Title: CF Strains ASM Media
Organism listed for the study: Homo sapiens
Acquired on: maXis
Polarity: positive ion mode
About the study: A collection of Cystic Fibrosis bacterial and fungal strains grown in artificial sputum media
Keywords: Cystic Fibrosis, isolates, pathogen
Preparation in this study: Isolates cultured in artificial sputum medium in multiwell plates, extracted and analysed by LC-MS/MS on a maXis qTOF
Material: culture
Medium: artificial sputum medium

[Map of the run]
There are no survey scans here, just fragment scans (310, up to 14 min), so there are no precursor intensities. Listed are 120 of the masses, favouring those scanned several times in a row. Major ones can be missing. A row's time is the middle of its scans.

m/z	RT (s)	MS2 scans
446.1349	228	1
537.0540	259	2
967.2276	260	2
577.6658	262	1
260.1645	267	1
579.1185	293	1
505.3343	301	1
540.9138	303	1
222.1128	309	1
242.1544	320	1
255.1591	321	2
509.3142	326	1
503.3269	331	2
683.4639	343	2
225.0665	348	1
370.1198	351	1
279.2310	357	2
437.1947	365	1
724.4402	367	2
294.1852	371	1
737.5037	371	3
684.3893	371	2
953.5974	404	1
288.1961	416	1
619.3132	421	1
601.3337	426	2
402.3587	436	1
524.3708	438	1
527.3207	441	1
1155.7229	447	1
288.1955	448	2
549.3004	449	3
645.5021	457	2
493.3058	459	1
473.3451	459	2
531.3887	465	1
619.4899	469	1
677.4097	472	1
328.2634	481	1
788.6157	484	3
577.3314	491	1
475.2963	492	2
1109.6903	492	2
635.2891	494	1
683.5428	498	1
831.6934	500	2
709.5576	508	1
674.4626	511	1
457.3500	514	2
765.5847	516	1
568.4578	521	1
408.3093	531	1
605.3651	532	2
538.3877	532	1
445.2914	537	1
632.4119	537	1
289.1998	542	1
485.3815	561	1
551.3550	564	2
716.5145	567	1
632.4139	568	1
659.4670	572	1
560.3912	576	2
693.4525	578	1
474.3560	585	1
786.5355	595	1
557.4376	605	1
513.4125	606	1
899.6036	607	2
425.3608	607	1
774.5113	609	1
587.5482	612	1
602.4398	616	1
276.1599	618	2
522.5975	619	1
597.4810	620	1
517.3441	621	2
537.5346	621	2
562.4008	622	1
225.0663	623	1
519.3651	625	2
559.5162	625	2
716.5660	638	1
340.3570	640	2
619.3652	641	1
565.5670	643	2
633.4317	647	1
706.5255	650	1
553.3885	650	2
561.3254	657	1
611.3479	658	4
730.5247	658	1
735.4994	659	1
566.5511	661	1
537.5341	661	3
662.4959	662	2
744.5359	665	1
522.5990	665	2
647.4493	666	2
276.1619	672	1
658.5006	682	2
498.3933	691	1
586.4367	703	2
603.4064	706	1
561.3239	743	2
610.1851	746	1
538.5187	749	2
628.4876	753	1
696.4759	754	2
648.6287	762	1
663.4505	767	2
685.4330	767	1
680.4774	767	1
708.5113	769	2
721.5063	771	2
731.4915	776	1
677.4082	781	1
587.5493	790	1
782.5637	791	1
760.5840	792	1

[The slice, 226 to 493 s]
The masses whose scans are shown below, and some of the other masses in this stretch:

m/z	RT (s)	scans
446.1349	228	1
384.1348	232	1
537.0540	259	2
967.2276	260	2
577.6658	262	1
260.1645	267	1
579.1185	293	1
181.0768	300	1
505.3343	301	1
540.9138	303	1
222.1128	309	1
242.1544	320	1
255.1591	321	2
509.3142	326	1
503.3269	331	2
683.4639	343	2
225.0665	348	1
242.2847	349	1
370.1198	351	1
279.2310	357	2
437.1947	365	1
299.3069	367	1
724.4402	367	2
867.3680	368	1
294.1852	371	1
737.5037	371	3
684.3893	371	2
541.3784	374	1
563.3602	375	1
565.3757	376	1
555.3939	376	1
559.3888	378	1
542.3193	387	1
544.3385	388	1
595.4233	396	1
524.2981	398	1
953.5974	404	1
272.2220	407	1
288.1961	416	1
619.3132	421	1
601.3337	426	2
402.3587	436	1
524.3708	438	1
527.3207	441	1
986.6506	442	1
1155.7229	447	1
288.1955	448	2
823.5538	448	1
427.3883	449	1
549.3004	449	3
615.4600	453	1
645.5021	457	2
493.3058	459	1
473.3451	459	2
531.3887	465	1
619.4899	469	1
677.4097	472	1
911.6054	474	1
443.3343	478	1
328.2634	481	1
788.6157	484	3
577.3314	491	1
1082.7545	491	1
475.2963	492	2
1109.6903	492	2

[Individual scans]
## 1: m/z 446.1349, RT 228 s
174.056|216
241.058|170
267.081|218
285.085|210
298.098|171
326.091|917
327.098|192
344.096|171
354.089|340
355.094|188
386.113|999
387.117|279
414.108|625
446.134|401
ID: Ion formula probably C24H20N3O6+.
Assigned peaks: 174.056 C10H8NO2+; 267.081 C20H11O+ loss of C4H9N3O5; 285.085 C15H13N2O4+ loss of C9H7NO2; 298.098 C19H12N3O+ loss of C5H8O5; 326.091 C20H12N3O2+ loss of C4H8O4; 327.098 C17H15N2O5+ loss of C7H5NO; 354.089 C21H12N3O3+ loss of C3H8O3; 386.113 C22H16N3O4+ loss of C2H4O2; 414.108 C23H16N3O5+ loss of CH4O; 446.134 C24H20N3O6+ (precursor)
Structure candidates for C24H19N3O6 [M+H]+, most likely first: COC(=O)C(=O)c1c(C(=O)OC)nc2[nH]n(-c3ccccc3)c(=O)c2c1Cc1ccccc1, p=20%; Lycogarbin-A, COC(=O)c1[nH]c(C(=O)OC)c(-c2c[nH]c3ccc(O)cc23)c1-c1c[nH]c2ccc(O)cc12, p=9%; none of these, p=71%

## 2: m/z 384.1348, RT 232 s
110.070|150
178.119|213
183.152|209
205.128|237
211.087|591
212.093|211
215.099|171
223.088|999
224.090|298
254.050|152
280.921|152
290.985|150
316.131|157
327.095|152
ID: Formula: undetermined. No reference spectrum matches.

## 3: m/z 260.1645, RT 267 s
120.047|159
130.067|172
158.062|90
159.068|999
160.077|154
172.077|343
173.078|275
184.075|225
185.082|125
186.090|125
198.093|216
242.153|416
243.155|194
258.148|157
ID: Ion C16H22NO2+, likely [M+H]+ of C16H21NO2; structure open. Class: Quinolines and derivatives.
Assigned peaks: 172.077 C11H10NO+ loss of C5H12O; 186.090 C12H12NO+ loss of C4H10O; 242.153 C16H20NO+ loss of H2O
Structure candidates for C16H21NO2 [M+H]+, most likely first: 2-(7-hydroxyheptyl)-1H-quinolin-4-one, O=c1cc(CCCCCCCO)[nH]c2ccccc12, p=14%; none of these, p=86%

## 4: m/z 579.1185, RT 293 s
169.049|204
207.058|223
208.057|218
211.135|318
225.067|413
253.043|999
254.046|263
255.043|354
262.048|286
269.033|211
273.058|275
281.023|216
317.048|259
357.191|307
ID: Ion formula probably C27H23N4O9S+. This scan alone may not settle the call.
Assigned peaks: 169.049 C8H9O4+; 207.058 C10H11N2OS+; 208.057 C5H10N3O6+; 273.058 C15H13O3S+

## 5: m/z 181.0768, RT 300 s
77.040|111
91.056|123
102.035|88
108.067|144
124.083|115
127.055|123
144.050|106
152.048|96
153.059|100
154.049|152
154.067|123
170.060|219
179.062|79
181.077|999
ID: Ion formula probably C12H9N2+. This scan alone may not settle the call.

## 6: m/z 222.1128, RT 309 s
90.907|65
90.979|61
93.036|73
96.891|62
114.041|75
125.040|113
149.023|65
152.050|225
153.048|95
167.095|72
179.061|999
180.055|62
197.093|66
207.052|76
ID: Ion C12H16NO3+, likely [M+H]+ of C12H15NO3; structure open. Much of the strong signal is not assigned to this ion.

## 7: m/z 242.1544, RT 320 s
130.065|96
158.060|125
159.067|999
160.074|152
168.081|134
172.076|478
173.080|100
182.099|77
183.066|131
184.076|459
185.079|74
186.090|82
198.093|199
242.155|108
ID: Ranked ion formulas (unconfirmed): C16H20NO+ 0.91. Top candidate: [M+H]+ of C16H19NO. If C16H20NO+: assigned product ions: 186.090 C12H12NO+, 184.076 C12H10NO+, 172.076 C11H10NO+, 168.081 C12H10N+, 158.060 C10H8NO+, 130.065 C9H8N+. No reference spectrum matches.

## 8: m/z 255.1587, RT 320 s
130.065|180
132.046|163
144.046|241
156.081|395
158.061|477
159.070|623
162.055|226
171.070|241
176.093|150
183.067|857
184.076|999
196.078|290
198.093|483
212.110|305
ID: Low-mass fragments fit 156.081 C11H10N+. Formula: undetermined. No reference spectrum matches.

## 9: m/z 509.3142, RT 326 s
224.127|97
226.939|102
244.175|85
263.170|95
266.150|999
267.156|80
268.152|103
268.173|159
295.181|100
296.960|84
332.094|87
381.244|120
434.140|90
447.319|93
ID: [2M+Na]+ of C16H21NO, probably HHQ, CCCCCCCc1cc(=O)c2ccccc2[nH]1. Class: Quinolines and derivatives. This ion alone may not settle the call.
Assigned peaks: 266.150 C16H21NNaO+; 295.181 C19H23N2O+

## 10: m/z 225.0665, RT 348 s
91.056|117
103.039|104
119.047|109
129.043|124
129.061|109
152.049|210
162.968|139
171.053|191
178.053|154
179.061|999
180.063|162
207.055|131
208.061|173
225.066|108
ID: [M+H]+ of C13H8N2O2; best candidate, uncertain: phenazine-1-carboxylic acid, O=C(O)c1cccc2nc3ccccc3nc12. Class: Diazanaphthalenes.
Assigned peaks: 152.049 C11H6N+ loss of C2H3NO2; 179.061 C12H7N2+ loss of CH2O2; 207.055 C13H7N2O+ loss of H2O; 225.066 C13H9N2O2+ (precursor)
Structure candidates for C13H8N2O2 [M+H]+, most likely first: phenazine-1-carboxylic acid, O=C(O)c1cccc2nc3ccccc3nc12, p=61%; phenazine-2-carboxylic acid, O=C(O)c1ccc2nc3ccccc3nc2c1, p=5%; benzo[c]cinnoline-4-carboxylic acid, O=C(O)c1cccc2c1nnc1ccccc12, p=4%; none of these, p=30%

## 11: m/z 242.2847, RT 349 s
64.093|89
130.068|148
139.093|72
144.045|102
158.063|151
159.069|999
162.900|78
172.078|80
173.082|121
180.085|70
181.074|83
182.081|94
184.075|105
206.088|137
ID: Composition C16H36N+; not identified further. Much of the strong signal is not assigned to this ion.

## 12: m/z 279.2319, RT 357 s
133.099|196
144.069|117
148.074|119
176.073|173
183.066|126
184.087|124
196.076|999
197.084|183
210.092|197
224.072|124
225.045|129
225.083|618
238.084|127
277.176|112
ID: Ion formula probably C18H31O2+. This scan alone may not settle the call. Much of the strong signal is not assigned to this ion.

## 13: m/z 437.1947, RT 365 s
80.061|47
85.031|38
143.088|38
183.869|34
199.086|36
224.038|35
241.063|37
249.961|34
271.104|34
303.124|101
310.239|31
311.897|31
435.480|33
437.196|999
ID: Ion formula probably C24H30NaO6+. This scan alone may not settle the call.

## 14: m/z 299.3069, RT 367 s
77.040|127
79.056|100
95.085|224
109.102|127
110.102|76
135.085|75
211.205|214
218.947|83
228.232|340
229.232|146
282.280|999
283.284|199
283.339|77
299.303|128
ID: [M+H]+ of C18H38N2O; a weak lead is N-(4-aminobutyl)tetradecanamide, CCCCCCCCCCCCCC(=O)NCCCCN or something close to it.
Assigned peaks: 95.085 C7H11+; 109.102 C8H13+; 211.205 C14H27O+ loss of C4H12N2; 228.232 C14H30NO+ loss of C4H9N; 282.280 C18H36NO+ loss of NH3; 299.303 C18H39N2O+ (precursor)
Structure candidates for C18H38N2O [M+H]+, most likely first: N-(4-aminobutyl)tetradecanamide, CCCCCCCCCCCCCC(=O)NCCCCN, p=21%; none of these, p=79%

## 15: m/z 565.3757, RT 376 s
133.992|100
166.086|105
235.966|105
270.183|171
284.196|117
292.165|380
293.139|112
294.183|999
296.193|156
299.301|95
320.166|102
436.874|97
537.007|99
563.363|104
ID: Ion formula probably C36H50N2NaO2+. This ion alone may not settle the call.
Assigned peaks: 166.086 C9H12NO2+; 270.183 C16H25NNaO+; 292.165 C18H23NNaO+; 320.166 C21H22NO2+

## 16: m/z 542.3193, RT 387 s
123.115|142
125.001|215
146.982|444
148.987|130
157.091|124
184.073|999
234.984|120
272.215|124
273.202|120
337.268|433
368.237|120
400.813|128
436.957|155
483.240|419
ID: Ion formula probably C26H50NNaO7P+. Class: Glycerophospholipids. This scan alone may not settle the call.
Assigned peaks: 146.982 C2H5NaO4P+; 368.237 C20H35NO3P+

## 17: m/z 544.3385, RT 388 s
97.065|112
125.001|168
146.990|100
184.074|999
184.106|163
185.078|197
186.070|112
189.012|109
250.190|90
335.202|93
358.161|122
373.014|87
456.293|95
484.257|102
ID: Tentatively the lipid LPC 20:4 (C28H50NO7P, [M+H]+). This scan alone may not settle the call.
Assigned peaks: 97.065 C6H9O+; 125.001 C2H6O4P+

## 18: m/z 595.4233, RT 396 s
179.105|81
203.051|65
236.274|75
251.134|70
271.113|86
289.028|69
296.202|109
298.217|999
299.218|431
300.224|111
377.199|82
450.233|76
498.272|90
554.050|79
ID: Ion formula probably C40H55N2O2+. This scan alone may not settle the call.
Assigned peaks: 271.113 C20H15O+; 296.202 C20H26NO+; 298.217 C20H28NO+

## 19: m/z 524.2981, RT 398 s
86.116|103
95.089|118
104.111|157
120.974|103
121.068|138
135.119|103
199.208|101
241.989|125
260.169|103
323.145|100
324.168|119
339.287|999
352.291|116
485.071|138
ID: Ion formula probably C24H47NO9P+. Class: Glycerophospholipids.
Assigned peaks: 339.287 C21H39O3+ loss of C3H8NO6P

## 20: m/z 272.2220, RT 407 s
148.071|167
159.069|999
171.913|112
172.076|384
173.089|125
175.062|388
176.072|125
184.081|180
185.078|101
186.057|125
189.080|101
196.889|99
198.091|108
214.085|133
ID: Ion formula probably C15H30NO3+. Much of the strong signal is not assigned to this ion.

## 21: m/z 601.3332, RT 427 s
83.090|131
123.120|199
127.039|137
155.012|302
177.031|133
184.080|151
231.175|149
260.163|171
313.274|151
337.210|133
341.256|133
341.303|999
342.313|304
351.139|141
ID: Ion formula probably C27H54O12P+.
Assigned peaks: 127.039 C6H7O3+; 177.031 C6H10O4P+; 231.175 C16H23O+; 313.274 C19H37O3+; 341.303 C21H41O3+; 351.139 C11H28O10P+

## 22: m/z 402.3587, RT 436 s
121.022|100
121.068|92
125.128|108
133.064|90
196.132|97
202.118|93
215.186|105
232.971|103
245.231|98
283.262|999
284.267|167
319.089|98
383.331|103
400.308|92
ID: Ion formula probably C23H48NO4+.
Assigned peaks: 133.064 C9H9O+; 196.132 C11H18NO2+; 283.262 C18H35O2+ loss of C5H13NO2

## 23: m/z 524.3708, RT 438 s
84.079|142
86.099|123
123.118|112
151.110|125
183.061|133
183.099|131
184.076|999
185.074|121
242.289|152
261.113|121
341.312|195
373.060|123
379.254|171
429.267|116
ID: Ion formula probably C26H55NO7P+.

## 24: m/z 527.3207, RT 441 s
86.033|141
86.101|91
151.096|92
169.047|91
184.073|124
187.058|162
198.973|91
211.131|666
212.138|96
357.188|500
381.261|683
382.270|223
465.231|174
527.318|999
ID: Likely Rha-C10-C10, CCCCCCCC(CC(=O)O)OC(=O)CC(CCCCCCC)OC1OC(C)C(O)C(O)C1O or a close isomer (C26H48O9, [M+Na]+).
Assigned peaks: 151.096 C6H15O4+; 169.047 C6H10NaO4+; 187.058 C6H12NaO5+; 211.131 C10H20NaO3+; 381.261 C20H38NaO5+ loss of C6H10O4; 527.318 C26H48NaO9+ (precursor)
Structure candidates for C26H48O9 [M+Na]+, most likely first: Rha-C10-C10, CCCCCCCC(CC(=O)O)OC(=O)CC(CCCCCCC)OC1OC(C)C(O)C(O)C1O, p=43%; CC1OC(OCCCCCCCCCC(=O)OCCCCCCCCCC(=O)O)C(O)C(O)C1O, p=8%; CCCCCCCCC(OC(=O)CC(CCCCCCC)OC1OC(C)C(O)C(O)C1O)C(=O)O, p=4%; none of these, p=45%

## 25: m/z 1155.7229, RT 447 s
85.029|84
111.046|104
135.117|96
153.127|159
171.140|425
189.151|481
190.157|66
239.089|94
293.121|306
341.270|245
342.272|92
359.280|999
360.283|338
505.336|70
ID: Low-mass fragments fit 135.117 C10H15+, 85.029 C4H5O2+. Formula: undetermined. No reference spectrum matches.

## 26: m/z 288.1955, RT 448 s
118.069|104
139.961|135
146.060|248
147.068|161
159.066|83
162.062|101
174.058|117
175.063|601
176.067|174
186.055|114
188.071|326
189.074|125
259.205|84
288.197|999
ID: Composition C18H26NO2+; not identified further.

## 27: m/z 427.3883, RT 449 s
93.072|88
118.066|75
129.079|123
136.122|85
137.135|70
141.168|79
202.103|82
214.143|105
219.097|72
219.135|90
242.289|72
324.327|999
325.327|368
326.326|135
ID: Ion C25H51N2O3+, likely [M+H]+ of C25H50N2O3; structure open. This scan alone may not settle the call.
Assigned peaks: 118.066 C8H8N+; 214.143 C11H20NO3+; 324.327 C21H42NO+ loss of C4H9NO2
Structure candidates for C25H50N2O3 [M+H]+, most likely first: carboxymethyl-dimethyl-[3-(octadecanoylamino)propyl]azanium, CCCCCCCCCCCCCCCCCC(=O)NCCC[N+](C)(C)CC(=O)[O-], p=34%; CC(C)CCCCCCCCCCCCCCC(=O)NCCC[N+](C)(C)CC(=O)[O-], p=5%; none of these, p=61%

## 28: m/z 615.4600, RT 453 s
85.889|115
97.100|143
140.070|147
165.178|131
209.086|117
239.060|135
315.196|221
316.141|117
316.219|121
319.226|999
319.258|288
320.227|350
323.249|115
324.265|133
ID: Ion formula probably C36H64NaO6+. This spectrum alone may not be enough to confirm it.
Assigned peaks: 97.100 C7H13+; 319.258 C19H36NaO2+

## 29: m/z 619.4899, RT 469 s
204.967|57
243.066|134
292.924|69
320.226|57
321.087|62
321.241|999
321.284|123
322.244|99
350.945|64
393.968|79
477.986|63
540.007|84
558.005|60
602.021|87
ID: Ion formula probably C36H68NaO6+. This scan alone may not settle the call.

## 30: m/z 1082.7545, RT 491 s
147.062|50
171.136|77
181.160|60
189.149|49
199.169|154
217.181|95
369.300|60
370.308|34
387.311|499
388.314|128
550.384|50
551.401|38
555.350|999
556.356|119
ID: Composition C56H108NO18+; not identified further. This ion alone may not settle the call. Much of the strong signal is not assigned to this ion.

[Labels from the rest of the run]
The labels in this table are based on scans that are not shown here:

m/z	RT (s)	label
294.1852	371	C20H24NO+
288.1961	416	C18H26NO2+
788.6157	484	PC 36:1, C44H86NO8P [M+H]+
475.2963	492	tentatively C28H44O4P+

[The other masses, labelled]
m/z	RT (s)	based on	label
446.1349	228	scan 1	tentatively C24H20N3O6+
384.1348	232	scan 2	not assigned
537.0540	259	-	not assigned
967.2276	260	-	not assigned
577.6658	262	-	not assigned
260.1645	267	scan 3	probably C16H21NO2 [M+H]+
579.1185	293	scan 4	tentatively C27H23N4O9S+
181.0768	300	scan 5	tentatively C12H9N2+
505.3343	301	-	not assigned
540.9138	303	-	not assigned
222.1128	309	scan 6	probably C12H15NO3 [M+H]+ (the spectrum may be mixed)
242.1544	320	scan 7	not assigned
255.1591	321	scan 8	not assigned
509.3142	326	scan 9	likely HHQ, C16H21NO [2M+Na]+
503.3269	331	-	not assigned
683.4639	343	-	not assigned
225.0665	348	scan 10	tentatively phenazine-1-carboxylic acid, C13H8N2O2 [M+H]+
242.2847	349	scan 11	probably C16H36N+ (the spectrum may be mixed)
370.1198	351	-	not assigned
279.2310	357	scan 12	tentatively C18H31O2+ (the spectrum may be mixed)
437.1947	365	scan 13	tentatively C24H30NaO6+
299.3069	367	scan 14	tentatively N-(4-aminobutyl)tetradecanamide or an isomer, C18H38N2O [M+H]+
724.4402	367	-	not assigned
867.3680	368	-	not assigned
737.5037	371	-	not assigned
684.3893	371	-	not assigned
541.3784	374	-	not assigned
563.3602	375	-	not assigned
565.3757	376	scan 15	tentatively C36H50N2NaO2+
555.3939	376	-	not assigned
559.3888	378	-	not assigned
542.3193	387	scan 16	tentatively C26H50NNaO7P+
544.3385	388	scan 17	tentatively LPC 20:4, C28H50NO7P [M+H]+
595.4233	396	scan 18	tentatively C40H55N2O2+
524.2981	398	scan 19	tentatively C24H47NO9P+
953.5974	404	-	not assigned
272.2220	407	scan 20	tentatively C15H30NO3+ (the spectrum may be mixed)
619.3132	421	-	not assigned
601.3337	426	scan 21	tentatively C27H54O12P+
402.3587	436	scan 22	tentatively C23H48NO4+
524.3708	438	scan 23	tentatively C26H55NO7P+
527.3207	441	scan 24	likely Rha-C10-C10 or an isomer, C26H48O9 [M+Na]+
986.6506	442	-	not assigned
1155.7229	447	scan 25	not assigned
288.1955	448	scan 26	probably C18H26NO2+
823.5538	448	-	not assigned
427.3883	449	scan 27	probably C25H50N2O3 [M+H]+
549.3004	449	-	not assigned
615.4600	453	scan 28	tentatively C36H64NaO6+
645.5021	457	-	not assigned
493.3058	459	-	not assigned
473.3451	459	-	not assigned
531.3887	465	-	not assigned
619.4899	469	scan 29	tentatively C36H68NaO6+
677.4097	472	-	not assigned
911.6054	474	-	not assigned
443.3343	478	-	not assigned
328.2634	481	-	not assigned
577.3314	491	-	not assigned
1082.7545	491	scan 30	probably C56H108NO18+ (the spectrum may be mixed)
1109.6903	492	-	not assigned